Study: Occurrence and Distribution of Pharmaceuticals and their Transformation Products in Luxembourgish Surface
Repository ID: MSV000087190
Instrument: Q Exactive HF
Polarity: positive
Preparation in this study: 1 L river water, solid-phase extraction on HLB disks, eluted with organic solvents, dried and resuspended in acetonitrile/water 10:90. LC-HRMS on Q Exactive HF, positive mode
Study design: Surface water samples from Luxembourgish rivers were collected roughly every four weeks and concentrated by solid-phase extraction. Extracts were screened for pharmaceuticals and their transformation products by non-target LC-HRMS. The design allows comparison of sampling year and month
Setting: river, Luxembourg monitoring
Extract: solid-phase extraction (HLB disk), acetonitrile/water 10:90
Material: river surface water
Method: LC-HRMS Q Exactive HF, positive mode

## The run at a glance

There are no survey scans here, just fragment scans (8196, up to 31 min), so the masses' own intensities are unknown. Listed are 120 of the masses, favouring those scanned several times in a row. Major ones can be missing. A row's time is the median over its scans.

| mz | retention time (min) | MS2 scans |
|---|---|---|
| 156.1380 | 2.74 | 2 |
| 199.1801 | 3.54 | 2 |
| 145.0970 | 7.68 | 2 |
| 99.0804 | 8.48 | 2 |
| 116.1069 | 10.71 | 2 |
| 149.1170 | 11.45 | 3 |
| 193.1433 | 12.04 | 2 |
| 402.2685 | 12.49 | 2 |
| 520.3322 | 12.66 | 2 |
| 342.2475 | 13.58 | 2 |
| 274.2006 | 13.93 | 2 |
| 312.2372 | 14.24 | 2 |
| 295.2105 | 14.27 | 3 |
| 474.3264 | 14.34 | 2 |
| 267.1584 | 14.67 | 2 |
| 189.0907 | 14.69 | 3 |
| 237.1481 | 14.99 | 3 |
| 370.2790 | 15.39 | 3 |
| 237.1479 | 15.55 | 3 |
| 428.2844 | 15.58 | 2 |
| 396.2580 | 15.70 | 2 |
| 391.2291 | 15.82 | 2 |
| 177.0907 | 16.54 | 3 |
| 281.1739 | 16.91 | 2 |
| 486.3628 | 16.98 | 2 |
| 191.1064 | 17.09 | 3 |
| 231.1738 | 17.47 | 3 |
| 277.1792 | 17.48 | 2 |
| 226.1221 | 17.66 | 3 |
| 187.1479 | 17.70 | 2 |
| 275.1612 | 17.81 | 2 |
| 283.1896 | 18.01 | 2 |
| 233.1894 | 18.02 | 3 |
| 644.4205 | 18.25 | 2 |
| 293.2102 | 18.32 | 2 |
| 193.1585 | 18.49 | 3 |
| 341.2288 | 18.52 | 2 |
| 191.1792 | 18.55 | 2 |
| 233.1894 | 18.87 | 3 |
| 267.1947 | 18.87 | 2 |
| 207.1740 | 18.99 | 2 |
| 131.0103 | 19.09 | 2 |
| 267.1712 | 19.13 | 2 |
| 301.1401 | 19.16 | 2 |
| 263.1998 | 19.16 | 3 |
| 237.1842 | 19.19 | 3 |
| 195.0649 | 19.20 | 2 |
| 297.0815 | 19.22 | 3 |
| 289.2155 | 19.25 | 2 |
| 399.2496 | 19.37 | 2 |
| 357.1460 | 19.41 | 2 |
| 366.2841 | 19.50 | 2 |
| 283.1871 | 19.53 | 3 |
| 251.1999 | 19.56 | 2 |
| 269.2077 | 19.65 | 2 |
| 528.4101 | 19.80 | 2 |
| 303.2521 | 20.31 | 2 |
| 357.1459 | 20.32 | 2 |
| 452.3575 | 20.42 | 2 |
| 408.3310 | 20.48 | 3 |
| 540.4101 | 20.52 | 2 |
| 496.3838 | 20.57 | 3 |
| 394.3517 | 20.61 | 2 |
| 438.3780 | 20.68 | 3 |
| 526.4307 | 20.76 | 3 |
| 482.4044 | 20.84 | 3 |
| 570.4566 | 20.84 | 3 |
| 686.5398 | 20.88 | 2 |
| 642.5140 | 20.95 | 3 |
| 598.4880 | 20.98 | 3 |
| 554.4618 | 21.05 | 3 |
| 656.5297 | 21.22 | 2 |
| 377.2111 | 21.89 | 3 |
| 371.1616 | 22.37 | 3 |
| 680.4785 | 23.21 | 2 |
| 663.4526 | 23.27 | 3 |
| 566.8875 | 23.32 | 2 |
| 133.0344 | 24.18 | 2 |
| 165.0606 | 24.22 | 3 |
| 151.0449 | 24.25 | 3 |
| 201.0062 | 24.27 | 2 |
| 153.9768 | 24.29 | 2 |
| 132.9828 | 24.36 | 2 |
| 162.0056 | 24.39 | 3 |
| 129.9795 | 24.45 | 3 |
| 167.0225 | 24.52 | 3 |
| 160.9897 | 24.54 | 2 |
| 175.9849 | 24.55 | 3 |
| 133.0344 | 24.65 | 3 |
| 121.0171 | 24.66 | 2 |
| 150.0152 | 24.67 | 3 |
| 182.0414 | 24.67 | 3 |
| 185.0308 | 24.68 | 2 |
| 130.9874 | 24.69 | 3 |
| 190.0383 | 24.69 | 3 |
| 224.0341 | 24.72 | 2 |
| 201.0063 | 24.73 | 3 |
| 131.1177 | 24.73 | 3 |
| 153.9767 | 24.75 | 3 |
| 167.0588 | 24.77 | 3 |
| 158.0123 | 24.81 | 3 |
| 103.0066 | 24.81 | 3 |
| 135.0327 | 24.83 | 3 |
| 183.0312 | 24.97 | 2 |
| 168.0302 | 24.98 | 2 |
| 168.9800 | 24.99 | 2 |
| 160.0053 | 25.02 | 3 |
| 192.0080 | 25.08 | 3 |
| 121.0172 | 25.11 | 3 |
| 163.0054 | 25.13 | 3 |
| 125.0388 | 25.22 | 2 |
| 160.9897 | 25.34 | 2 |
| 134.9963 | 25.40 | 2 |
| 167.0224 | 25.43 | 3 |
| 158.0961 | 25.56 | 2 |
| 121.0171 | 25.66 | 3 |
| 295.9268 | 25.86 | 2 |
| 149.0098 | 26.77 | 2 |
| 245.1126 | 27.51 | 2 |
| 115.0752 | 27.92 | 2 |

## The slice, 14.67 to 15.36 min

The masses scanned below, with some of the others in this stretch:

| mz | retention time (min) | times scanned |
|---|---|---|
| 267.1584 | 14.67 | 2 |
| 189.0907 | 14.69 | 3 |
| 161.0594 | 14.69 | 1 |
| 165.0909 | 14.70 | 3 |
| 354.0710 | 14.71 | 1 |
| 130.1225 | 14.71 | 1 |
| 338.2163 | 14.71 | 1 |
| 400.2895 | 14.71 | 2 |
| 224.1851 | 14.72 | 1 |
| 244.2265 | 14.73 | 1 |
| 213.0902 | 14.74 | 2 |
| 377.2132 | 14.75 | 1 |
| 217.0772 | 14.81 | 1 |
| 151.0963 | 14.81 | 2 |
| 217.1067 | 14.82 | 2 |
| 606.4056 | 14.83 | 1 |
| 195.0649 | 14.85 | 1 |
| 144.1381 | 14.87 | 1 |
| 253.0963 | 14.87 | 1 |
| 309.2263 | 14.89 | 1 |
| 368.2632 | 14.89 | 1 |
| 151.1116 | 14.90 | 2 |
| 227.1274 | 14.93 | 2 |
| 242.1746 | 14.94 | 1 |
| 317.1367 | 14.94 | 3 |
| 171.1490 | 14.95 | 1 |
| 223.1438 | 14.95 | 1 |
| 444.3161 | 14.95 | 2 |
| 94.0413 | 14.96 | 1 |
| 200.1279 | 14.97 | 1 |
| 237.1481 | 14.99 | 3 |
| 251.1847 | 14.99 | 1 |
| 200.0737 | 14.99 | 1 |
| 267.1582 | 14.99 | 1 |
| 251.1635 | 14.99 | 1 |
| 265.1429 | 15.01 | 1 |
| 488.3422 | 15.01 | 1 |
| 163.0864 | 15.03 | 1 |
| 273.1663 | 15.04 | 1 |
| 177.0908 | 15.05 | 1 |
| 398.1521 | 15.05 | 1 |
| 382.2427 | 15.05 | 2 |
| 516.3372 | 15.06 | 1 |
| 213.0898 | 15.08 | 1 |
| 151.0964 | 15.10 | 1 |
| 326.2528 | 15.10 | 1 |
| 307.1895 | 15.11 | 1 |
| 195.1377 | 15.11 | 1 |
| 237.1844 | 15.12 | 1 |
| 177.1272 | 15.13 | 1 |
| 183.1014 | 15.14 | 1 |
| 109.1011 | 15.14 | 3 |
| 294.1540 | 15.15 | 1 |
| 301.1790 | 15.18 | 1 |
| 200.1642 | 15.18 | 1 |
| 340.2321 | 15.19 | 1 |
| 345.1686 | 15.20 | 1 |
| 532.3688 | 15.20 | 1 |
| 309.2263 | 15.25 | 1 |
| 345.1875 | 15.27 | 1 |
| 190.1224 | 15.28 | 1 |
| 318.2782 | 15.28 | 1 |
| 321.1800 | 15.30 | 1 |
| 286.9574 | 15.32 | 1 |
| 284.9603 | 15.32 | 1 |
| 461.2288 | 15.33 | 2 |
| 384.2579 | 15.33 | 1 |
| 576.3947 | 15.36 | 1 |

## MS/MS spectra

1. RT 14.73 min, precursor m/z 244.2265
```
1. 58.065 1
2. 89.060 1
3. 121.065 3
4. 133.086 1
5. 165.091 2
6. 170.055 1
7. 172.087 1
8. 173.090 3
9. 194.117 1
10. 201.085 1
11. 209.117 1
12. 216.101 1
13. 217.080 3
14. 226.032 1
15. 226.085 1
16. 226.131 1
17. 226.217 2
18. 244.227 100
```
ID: Likely formula C14H29NO2 ([M+H]+, ion C14H30NO2+).

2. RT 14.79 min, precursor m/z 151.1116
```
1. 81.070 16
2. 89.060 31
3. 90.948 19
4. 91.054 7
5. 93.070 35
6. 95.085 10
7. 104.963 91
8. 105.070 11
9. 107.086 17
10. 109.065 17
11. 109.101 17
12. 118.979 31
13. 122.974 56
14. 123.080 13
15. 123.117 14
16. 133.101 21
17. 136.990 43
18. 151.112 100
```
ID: Ion formula probably C10H15O+.

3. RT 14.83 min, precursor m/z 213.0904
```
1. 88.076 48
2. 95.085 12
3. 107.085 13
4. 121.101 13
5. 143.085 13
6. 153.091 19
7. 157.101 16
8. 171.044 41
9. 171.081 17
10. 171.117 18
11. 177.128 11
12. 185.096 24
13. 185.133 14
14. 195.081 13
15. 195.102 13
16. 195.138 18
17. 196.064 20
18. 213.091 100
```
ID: Ion formula probably C14H13O2+. This spectrum alone may not be enough to confirm it.

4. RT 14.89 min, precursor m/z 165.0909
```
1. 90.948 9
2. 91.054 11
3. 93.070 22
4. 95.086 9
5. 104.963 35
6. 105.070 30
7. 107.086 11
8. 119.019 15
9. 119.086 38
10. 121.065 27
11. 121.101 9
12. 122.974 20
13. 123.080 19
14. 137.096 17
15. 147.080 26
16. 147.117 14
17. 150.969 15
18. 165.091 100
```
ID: Likely formula C10H12O2 ([M+H]+, ion C10H13O2+). Estimated probability 0.81.
Assigned peaks: 165.091 C10H13O2+ (precursor); 147.080 C10H11O+ (H2O lost); 137.096 C9H13O+ (CO lost); 123.080 C8H11O+ (C2H2O lost); 121.101 C9H13+ (CO2 lost); 121.065 C8H9O+ (C2H4O lost); 119.086 C9H11+ (CH2O2 lost); 107.086 C8H11+ (C2H2O2 lost); 105.070 C8H9+ (C2H4O2 lost); 95.086 C7H11+ (C3H2O2 lost); 93.070 C7H9+ (C3H4O2 lost); 91.054 C7H7+ (C3H6O2 lost)

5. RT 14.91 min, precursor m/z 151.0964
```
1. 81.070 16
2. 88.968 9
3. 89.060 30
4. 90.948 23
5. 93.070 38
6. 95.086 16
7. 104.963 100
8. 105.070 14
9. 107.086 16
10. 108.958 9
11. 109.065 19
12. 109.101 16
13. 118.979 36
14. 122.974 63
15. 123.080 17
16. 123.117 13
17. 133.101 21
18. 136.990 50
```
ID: Likely formula C6H14O4 ([M+H]+, ion C6H15O4+). Some main peaks are unassigned, so the spectrum may be mixed.

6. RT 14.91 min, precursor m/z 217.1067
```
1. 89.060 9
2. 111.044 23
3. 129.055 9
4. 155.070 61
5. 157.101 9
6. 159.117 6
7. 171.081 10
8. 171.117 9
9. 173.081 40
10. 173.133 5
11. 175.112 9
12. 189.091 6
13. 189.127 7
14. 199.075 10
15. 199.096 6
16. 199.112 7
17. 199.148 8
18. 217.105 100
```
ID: Formula candidates: C10H17O5+, score 0.74. Top candidate: [M+H]+ of C10H16O5. Under C10H17O5+: fragment formulas: 199.096 C10H15O4+, 173.081 C8H13O4+, 155.070 C8H11O3+, 129.055 C6H9O3+, 111.044 C6H7O2+, 89.060 C4H9O2+.

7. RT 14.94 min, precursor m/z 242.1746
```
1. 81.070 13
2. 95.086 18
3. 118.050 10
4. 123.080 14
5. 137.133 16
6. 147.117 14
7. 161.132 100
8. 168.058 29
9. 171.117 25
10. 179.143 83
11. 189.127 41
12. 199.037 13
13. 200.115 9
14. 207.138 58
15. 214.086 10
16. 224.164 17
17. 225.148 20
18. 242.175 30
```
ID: Ion formula C13H24NO3+; adduct and structure open. Estimated probability 0.99.
Assigned peaks: 242.175 C13H24NO3+ (precursor); 225.148 C13H21O3+ (NH3 lost); 224.164 C13H22NO2+ (H2O lost); 207.138 C13H19O2+ (H2O + NH3 lost); 189.127 C13H17O+ (2 H2O + NH3 lost); 179.143 C12H19O+ (CH5NO2 lost); 171.117 C13H15+; 161.132 C12H17+; 147.117 C11H15+; 137.133 C10H17+ (C3H7NO3 lost); 123.080 C8H11O+ (C5H13NO2 lost); 118.050 C4H8NO3+ (C9H16 lost); 95.086 C7H11+ (C6H13NO3 lost); 81.070 C6H9+ (C7H15NO3 lost)

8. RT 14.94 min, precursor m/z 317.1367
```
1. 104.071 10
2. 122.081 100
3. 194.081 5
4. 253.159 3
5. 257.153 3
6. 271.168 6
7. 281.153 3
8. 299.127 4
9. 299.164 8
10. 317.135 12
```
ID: Ion formula probably C16H22NaO5+. Another ion of the same compound would help confirm this. Some main peaks are unassigned, so the spectrum may be mixed.

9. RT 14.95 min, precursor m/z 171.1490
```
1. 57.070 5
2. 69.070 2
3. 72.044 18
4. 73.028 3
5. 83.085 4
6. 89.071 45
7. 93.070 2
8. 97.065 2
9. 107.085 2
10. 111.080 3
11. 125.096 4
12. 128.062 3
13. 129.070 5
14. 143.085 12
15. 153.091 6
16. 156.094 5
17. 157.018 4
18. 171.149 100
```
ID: [M+H]+ of C9H18N2O; a weak lead is 3-Cyclohexyl-1,1-dimethylurea, CN(C)C(=O)NC1CCCCC1 or something close to it. Estimated probability 0.52.
Assigned peaks: 171.149 C9H19N2O+ (precursor); 125.096 C8H13O+ (CH6N2 lost); 111.080 C7H11O+ (C2H8N2 lost); 107.085 C8H11+; 97.065 C6H9O+ (C3H10N2 lost); 93.070 C7H9+; 89.071 C3H9N2O+ (C6H10 lost); 83.085 C6H11+ (C3H8N2O lost); 72.044 C3H6NO+ (C6H13N lost); 69.070 C5H9+ (C4H10N2O lost); 57.070 C4H9+ (C5H10N2O lost)
Structure candidates for C9H18N2O [M+H]+, most likely first: 3-Cyclohexyl-1,1-dimethylurea, CN(C)C(=O)NC1CCCCC1 (0.32); not listed (0.68)

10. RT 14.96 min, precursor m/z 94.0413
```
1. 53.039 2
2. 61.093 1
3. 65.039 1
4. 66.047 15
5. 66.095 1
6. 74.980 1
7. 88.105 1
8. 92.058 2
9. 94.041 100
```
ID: Precursor loses CO to 66.047. Low-mass fragments fit 65.039 C5H5+, 53.039 C4H5+.

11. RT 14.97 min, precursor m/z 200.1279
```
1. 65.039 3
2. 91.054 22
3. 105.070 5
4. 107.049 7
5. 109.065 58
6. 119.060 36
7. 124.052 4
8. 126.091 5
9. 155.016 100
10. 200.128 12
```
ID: Ion formula probably C10H18NO3+. Some main peaks are unassigned, so the spectrum may be mixed.

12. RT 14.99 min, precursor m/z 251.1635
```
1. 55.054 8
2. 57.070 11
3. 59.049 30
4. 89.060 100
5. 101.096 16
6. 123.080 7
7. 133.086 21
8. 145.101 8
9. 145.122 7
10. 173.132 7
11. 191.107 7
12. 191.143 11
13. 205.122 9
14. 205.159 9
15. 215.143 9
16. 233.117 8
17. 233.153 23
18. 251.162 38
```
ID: Ion formula C15H23O3+; adduct and structure open. This scan alone may not settle the call. Estimated probability 0.92.
Assigned peaks: 251.162 C15H23O3+ (precursor); 233.153 C15H21O2+ (H2O lost); 215.143 C15H19O+ (2 H2O lost); 205.159 C14H21O+ (CH2O2 lost); 205.122 C13H17O2+ (C2H6O lost); 191.143 C13H19O+ (C2H4O2 lost); 191.107 C12H15O2+ (C3H8O lost); 173.132 C13H17+ (C2H6O3 lost); 145.122 C8H17O2+ (C7H6O lost); 145.101 C11H13+ (C4H10O3 lost); 123.080 C8H11O+ (C7H12O2 lost); 101.096 C6H13O+ (C9H10O2 lost); 59.049 C3H7O+ (C12H16O2 lost); 57.070 C4H9+ (C11H14O3 lost); 55.054 C4H7+ (C11H16O3 lost)

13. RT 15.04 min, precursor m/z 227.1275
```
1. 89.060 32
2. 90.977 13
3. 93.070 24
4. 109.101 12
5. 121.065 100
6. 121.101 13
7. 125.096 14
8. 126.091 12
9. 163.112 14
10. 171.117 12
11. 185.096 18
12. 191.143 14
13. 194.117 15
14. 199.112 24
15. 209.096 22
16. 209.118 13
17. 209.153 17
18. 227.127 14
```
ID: Tentatively 2-[2-(2-phenoxyethoxy)ethoxy]ethanol, OCCOCCOCCOc1ccccc1 (C12H18O4, [M+H]+). Estimated probability 0.55.
Assigned peaks: 227.127 C12H19O4+ (precursor); 209.118 C12H17O3+ (H2O lost); 163.112 C11H15O+ (CH2O2 + H2O lost); 125.096 C8H13O+ (C4H6O3 lost); 121.101 C9H13+ (C3H6O4 lost); 121.065 C8H9O+ (C4H10O3 lost); 109.101 C8H13+ (C4H6O4 lost); 93.070 C7H9+ (C5H10O4 lost); 89.060 C4H9O2+ (C8H10O2 lost)
Structure candidates for C12H18O4 [M+H]+, most likely first: 2-[2-(2-phenoxyethoxy)ethoxy]ethanol, OCCOCCOCCOc1ccccc1 (0.55); 2-[1-(2-phenoxyethoxy)ethoxy]ethanol, CC(OCCO)OCCOc1ccccc1 (0.05); not listed (0.40)

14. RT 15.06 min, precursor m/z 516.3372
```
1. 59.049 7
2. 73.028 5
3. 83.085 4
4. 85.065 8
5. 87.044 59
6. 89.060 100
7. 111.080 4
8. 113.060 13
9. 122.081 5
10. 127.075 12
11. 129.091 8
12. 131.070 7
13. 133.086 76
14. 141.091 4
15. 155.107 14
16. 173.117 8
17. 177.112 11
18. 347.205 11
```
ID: Ion formula probably C23H50NO11+. Estimated probability 0.67.
Assigned peaks: 177.112 C8H17O4+; 173.117 C9H17O3+; 155.107 C9H15O2+; 141.091 C8H13O2+; 133.086 C6H13O3+; 131.070 C6H11O3+; 129.091 C7H13O2+; 127.075 C7H11O2+; 113.060 C6H9O2+; 89.060 C4H9O2+; 87.044 C4H7O2+; 85.065 C5H9O+; 73.028 C3H5O2+; 59.049 C3H7O+
Structure candidates for C23H46O11 [M+NH4]+, most likely first: C=CCOCCOCCOCCOCCOCCOCCOCCOCCOCCOCCO (0.15); C=C(C)OCCOCCOCCOCCOCCOCCOCCOCCOCCOCCO (in silico) (0.07); not listed (0.78)

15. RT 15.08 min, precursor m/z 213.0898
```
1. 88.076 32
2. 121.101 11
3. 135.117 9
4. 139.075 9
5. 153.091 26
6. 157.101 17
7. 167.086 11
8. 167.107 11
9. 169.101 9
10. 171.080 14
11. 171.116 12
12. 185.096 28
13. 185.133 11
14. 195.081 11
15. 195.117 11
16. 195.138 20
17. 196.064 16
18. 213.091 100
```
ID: Ion formula probably C14H13O2+. This spectrum alone may not be enough to confirm it.

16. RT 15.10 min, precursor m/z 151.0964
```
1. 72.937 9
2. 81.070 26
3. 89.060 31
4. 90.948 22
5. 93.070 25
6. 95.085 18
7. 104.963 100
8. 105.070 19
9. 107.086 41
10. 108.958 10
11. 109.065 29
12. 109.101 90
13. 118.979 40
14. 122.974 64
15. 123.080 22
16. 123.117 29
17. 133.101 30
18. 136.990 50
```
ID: Likely formula C6H14O4 ([M+H]+, ion C6H15O4+). Some main peaks are unassigned, so the spectrum may be mixed.

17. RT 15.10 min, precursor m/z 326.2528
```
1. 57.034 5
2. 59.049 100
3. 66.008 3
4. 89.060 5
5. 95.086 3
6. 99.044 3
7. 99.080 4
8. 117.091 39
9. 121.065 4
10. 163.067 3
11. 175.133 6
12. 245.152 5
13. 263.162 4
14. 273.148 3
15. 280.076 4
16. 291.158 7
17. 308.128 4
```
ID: Tentatively PPG (5), CC(O)COC(C)COC(C)COC(C)COC(C)CO (C15H32O6, [M+NH4]+). Estimated probability 0.51.
Assigned peaks: 175.133 C9H19O3+; 117.091 C6H13O2+; 99.080 C6H11O+; 89.060 C4H9O2+; 59.049 C3H7O+; 57.034 C3H5O+
Structure candidates for C15H32O6 [M+NH4]+, most likely first: PPG (5), CC(O)COC(C)COC(C)COC(C)COC(C)CO (0.51); not listed (0.49)

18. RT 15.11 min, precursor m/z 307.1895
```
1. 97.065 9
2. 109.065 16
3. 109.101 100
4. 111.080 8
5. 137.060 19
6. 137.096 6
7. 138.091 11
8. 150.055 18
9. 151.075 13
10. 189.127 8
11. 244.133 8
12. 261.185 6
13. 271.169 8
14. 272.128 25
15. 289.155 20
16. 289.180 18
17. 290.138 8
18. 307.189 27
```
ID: Ion formula C18H27O4+; adduct and structure open. This scan alone may not settle the call. Estimated probability 0.90.
Assigned peaks: 307.189 C18H27O4+ (precursor); 289.180 C18H25O3+ (H2O lost); 271.169 C18H23O2+ (2 H2O lost); 261.185 C17H25O2+ (CH2O2 lost); 189.127 C13H17O+ (C5H10O3 lost); 151.075 C9H11O2+ (C9H16O2 lost); 137.096 C9H13O+ (C9H14O3 lost); 137.060 C8H9O2+ (C10H18O2 lost); 111.080 C7H11O+ (C11H16O3 lost); 109.101 C8H13+ (C10H14O4 lost); 109.065 C7H9O+ (C11H18O3 lost); 97.065 C6H9O+

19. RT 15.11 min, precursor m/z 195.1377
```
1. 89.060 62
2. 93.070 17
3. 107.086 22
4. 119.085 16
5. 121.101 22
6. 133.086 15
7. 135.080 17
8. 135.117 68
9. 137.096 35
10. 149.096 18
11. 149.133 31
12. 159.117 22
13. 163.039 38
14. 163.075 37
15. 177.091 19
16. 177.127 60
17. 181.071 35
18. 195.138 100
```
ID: Likely formula C12H18O2 ([M+H]+, ion C12H19O2+). Estimated probability 0.89.
Assigned peaks: 195.138 C12H19O2+ (precursor); 177.127 C12H17O+ (H2O lost); 159.117 C12H15+ (2 H2O lost); 149.133 C11H17+ (CH2O2 lost); 149.096 C10H13O+ (C2H6O lost); 137.096 C9H13O+ (C3H6O lost); 135.117 C10H15+ (C2H4O2 lost); 135.080 C9H11O+ (C3H8O lost); 121.101 C9H13+ (C3H6O2 lost); 119.085 C9H11+ (C3H8O2 lost); 107.086 C8H11+ (C4H8O2 lost); 93.070 C7H9+ (C5H10O2 lost)

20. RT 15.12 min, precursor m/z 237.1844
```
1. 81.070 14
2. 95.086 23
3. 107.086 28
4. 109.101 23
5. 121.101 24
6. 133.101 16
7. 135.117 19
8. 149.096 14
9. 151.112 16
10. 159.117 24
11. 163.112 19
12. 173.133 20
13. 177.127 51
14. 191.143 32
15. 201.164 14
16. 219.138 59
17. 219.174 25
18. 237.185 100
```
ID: Likely formula C15H24O2 ([M+H]+, ion C15H25O2+). Estimated probability 0.80.
Assigned peaks: 237.185 C15H25O2+ (precursor); 219.174 C15H23O+ (H2O lost); 201.164 C15H21+ (2 H2O lost); 191.143 C13H19O+ (C2H6O lost); 177.127 C12H17O+ (C3H8O lost); 173.133 C13H17+; 163.112 C11H15O+ (C4H10O lost); 159.117 C12H15+; 151.112 C10H15O+ (C5H10O lost); 149.096 C10H13O+ (C5H12O lost); 135.117 C10H15+ (C5H10O2 lost); 133.101 C10H13+ (C5H12O2 lost); 121.101 C9H13+ (C6H12O2 lost); 109.101 C8H13+ (C7H12O2 lost); 107.086 C8H11+ (C7H14O2 lost); 95.086 C7H11+ (C8H14O2 lost); 81.070 C6H9+ (C9H16O2 lost)

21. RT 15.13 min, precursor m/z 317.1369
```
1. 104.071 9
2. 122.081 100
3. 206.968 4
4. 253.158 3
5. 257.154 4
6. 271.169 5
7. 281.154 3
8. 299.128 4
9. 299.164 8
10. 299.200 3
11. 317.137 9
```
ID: Ion formula probably C16H22NaO5+. Another ion of the same compound would help confirm this. Some main peaks are unassigned, so the spectrum may be mixed.

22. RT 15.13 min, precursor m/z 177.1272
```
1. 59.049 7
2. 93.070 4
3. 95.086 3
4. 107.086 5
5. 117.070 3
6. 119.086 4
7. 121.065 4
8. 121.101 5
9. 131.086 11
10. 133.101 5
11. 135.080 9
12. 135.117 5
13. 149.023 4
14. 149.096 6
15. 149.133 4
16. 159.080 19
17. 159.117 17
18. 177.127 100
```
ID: Ion formula C12H17O+; adduct and structure open. Estimated probability 1.00.
Assigned peaks: 177.127 C12H17O+ (precursor); 159.117 C12H15+ (H2O lost); 149.133 C11H17+ (CO lost); 149.096 C10H13O+ (C2H4 lost); 135.117 C10H15+ (C2H2O lost); 135.080 C9H11O+ (C3H6 lost); 133.101 C10H13+ (C2H4O lost); 131.086 C10H11+ (C2H6O lost); 121.101 C9H13+ (C3H4O lost); 121.065 C8H9O+ (C4H8 lost); 119.086 C9H11+ (C3H6O lost); 117.070 C9H9+ (C3H8O lost); 107.086 C8H11+ (C4H6O lost); 95.086 C7H11+ (C5H6O lost); 93.070 C7H9+ (C5H8O lost); 59.049 C3H7O+ (C9H10 lost)

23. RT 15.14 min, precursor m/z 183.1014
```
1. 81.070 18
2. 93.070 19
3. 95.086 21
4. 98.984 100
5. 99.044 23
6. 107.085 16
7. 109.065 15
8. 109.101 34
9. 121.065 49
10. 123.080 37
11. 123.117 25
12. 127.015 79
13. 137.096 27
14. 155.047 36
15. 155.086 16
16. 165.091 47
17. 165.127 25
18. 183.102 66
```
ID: Likely formula C10H14O3 ([M+H]+, ion C10H15O3+). Estimated probability 0.81.
Assigned peaks: 183.102 C10H15O3+ (precursor); 165.091 C10H13O2+ (H2O lost); 137.096 C9H13O+ (CH2O2 lost); 123.080 C8H11O+ (C2H4O2 lost); 121.065 C8H9O+ (C2H6O2 lost); 109.101 C8H13+ (C2H2O3 lost); 109.065 C7H9O+ (C3H6O2 lost); 107.085 C8H11+ (C2H4O3 lost); 99.044 C5H7O2+ (C5H8O lost); 95.086 C7H11+ (C3H4O3 lost); 93.070 C7H9+ (C3H6O3 lost); 81.070 C6H9+ (C4H6O3 lost)

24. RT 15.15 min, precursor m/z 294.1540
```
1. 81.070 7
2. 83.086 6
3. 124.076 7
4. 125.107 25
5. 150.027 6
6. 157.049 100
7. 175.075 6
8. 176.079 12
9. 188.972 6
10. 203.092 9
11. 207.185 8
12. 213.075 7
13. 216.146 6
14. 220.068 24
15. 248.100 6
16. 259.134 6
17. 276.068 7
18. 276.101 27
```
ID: Ion formula probably C12H24NO7+. Another ion of the same compound would help confirm this. Estimated probability 0.84.
Assigned peaks: 213.075 C10H13O5+; 203.092 C9H15O5+ (C3H9NO2 lost); 175.075 C11H11O2+; 157.049 C7H9O4+; 83.086 C6H11+; 81.070 C6H9+

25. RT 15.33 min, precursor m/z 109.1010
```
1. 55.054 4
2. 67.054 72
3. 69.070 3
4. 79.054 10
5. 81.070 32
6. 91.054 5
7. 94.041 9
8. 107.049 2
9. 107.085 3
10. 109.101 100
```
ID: Ion formula C8H13+; adduct and structure open. Estimated probability 1.00.
Assigned peaks: 109.101 C8H13+ (precursor); 81.070 C6H9+ (C2H4 lost); 79.054 C6H7+ (C2H6 lost); 67.054 C5H7+ (C3H6 lost); 55.054 C4H7+ (C4H6 lost)

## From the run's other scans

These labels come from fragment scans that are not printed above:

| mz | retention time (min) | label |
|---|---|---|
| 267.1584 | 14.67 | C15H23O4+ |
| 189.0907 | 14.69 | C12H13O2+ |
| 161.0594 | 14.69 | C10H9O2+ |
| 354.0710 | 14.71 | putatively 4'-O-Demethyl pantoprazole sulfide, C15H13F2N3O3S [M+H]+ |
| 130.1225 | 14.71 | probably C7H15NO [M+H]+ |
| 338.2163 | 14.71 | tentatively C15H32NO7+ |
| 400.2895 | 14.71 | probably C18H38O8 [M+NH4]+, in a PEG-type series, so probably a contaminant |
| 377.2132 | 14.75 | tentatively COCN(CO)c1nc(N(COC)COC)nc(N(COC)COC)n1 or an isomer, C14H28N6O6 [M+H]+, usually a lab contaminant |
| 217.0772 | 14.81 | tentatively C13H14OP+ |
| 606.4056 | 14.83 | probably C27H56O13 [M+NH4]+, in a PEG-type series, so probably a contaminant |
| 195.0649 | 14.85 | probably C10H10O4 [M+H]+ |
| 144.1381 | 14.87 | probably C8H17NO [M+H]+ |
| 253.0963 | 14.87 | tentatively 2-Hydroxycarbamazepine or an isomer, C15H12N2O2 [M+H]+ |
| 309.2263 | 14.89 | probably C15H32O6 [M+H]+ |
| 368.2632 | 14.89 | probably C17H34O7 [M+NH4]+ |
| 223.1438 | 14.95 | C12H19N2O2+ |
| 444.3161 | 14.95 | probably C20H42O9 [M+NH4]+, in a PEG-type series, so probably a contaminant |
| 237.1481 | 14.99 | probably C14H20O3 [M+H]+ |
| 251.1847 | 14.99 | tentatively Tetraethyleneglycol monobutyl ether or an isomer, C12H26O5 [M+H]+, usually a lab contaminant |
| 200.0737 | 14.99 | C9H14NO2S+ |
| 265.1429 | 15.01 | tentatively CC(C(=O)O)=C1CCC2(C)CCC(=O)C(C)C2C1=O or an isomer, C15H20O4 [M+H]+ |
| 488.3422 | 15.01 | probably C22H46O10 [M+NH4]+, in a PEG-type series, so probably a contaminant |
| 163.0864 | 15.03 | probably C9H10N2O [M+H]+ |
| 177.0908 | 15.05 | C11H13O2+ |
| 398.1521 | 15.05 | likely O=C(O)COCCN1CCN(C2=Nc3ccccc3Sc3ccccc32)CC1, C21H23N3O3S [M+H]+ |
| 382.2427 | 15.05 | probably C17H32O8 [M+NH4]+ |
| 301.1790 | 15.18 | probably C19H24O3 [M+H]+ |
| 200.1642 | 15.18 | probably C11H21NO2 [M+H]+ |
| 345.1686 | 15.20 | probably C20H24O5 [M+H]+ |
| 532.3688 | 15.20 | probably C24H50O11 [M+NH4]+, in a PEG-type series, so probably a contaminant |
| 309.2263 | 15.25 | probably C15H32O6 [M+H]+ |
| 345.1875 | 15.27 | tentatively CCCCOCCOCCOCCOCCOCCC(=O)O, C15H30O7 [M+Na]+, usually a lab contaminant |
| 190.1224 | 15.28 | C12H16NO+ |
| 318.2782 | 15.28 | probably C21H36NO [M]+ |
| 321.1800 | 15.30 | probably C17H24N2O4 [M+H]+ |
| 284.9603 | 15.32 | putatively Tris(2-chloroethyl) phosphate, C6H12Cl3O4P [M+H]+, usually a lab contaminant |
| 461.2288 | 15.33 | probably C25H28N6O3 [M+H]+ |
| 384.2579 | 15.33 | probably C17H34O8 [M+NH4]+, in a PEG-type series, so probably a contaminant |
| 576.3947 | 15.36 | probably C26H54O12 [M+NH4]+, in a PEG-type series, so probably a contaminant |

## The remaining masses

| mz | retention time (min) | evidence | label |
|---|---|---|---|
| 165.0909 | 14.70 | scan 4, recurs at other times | probably C10H12O2 [M+H]+ (perhaps background, or a peak's tail) |
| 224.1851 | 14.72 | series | likely a PEG-type polymer or detergent, one of a series 44.026 Da apart in neutral mass |
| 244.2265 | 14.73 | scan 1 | probably C14H29NO2 [M+H]+ |
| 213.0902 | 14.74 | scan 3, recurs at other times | tentatively C14H13O2+ (perhaps background, or a peak's tail) |
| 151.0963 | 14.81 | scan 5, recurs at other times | probably C6H14O4 [M+H]+ (the spectrum may be mixed) (perhaps background, or a peak's tail) |
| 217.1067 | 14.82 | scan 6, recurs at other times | unlabelled (perhaps background, or a peak's tail) |
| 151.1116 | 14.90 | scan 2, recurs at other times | tentatively C10H15O+ (perhaps background, or a peak's tail) |
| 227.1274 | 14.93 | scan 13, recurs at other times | tentatively 2-[2-(2-phenoxyethoxy)ethoxy]ethanol, C12H18O4 [M+H]+, usually a lab contaminant (perhaps background, or a peak's tail) |
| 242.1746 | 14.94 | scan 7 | C13H24NO3+ |
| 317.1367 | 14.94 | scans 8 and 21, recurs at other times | tentatively C16H22NaO5+ (the spectrum may be mixed) (perhaps background, or a peak's tail) |
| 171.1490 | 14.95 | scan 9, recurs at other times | tentatively 3-Cyclohexyl-1,1-dimethylurea or an isomer, C9H18N2O [M+H]+ (perhaps background, or a peak's tail) |
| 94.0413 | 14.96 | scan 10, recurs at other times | unlabelled (perhaps background, or a peak's tail) |
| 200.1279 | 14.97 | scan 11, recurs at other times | tentatively C10H18NO3+ (the spectrum may be mixed) (perhaps background, or a peak's tail) |
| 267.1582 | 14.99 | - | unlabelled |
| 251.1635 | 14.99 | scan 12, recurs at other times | probably C15H23O3+ (perhaps background, or a peak's tail) |
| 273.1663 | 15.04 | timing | probably [M+Na]+ of the molecule that gives 251.1847 (tentatively Tetraethyleneglycol monobutyl ether or an isomer), usually a lab contaminant |
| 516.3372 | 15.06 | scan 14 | tentatively C23H50NO11+, in a PEG-type series, so probably a contaminant |
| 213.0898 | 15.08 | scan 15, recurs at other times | tentatively C14H13O2+ (perhaps background, or a peak's tail) |
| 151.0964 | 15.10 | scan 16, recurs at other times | probably C6H14O4 [M+H]+ (the spectrum may be mixed) (perhaps background, or a peak's tail) |
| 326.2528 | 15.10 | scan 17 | tentatively PPG (5), C15H32O6 [M+NH4]+, usually a lab contaminant |
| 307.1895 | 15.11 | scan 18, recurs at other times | probably C18H27O4+ (perhaps background, or a peak's tail) |
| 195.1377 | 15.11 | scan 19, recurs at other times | probably C12H18O2 [M+H]+ (perhaps background, or a peak's tail) |
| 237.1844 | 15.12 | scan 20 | probably C15H24O2 [M+H]+ |
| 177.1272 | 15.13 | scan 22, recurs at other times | C12H17O+ (perhaps background, or a peak's tail) |
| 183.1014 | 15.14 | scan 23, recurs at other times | probably C10H14O3 [M+H]+ (perhaps background, or a peak's tail) |
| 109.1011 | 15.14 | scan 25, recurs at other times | C8H13+ (perhaps background, or a peak's tail) |
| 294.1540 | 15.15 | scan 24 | tentatively C12H24NO7+ |
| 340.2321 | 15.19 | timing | probably [M+NH4]+ of the molecule that gives 345.1875 (tentatively CCCCOCCOCCOCCOCCOCCC(=O)O), usually a lab contaminant |
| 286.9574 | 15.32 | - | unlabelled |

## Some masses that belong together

- At 14.99 min, 2 masses probably come from one molecule, tentatively Tetraethyleneglycol monobutyl ether or an isomer (C12H26O5), usually a lab contaminant: 251.1847 [M+H]+ and 273.1663 [M+Na]+.
- At 15.27 min, 2 masses probably come from one molecule, tentatively CCCCOCCOCCOCCOCCOCCC(=O)O (C15H30O7), usually a lab contaminant: 345.1875 [M+Na]+ and 340.2321 [M+NH4]+.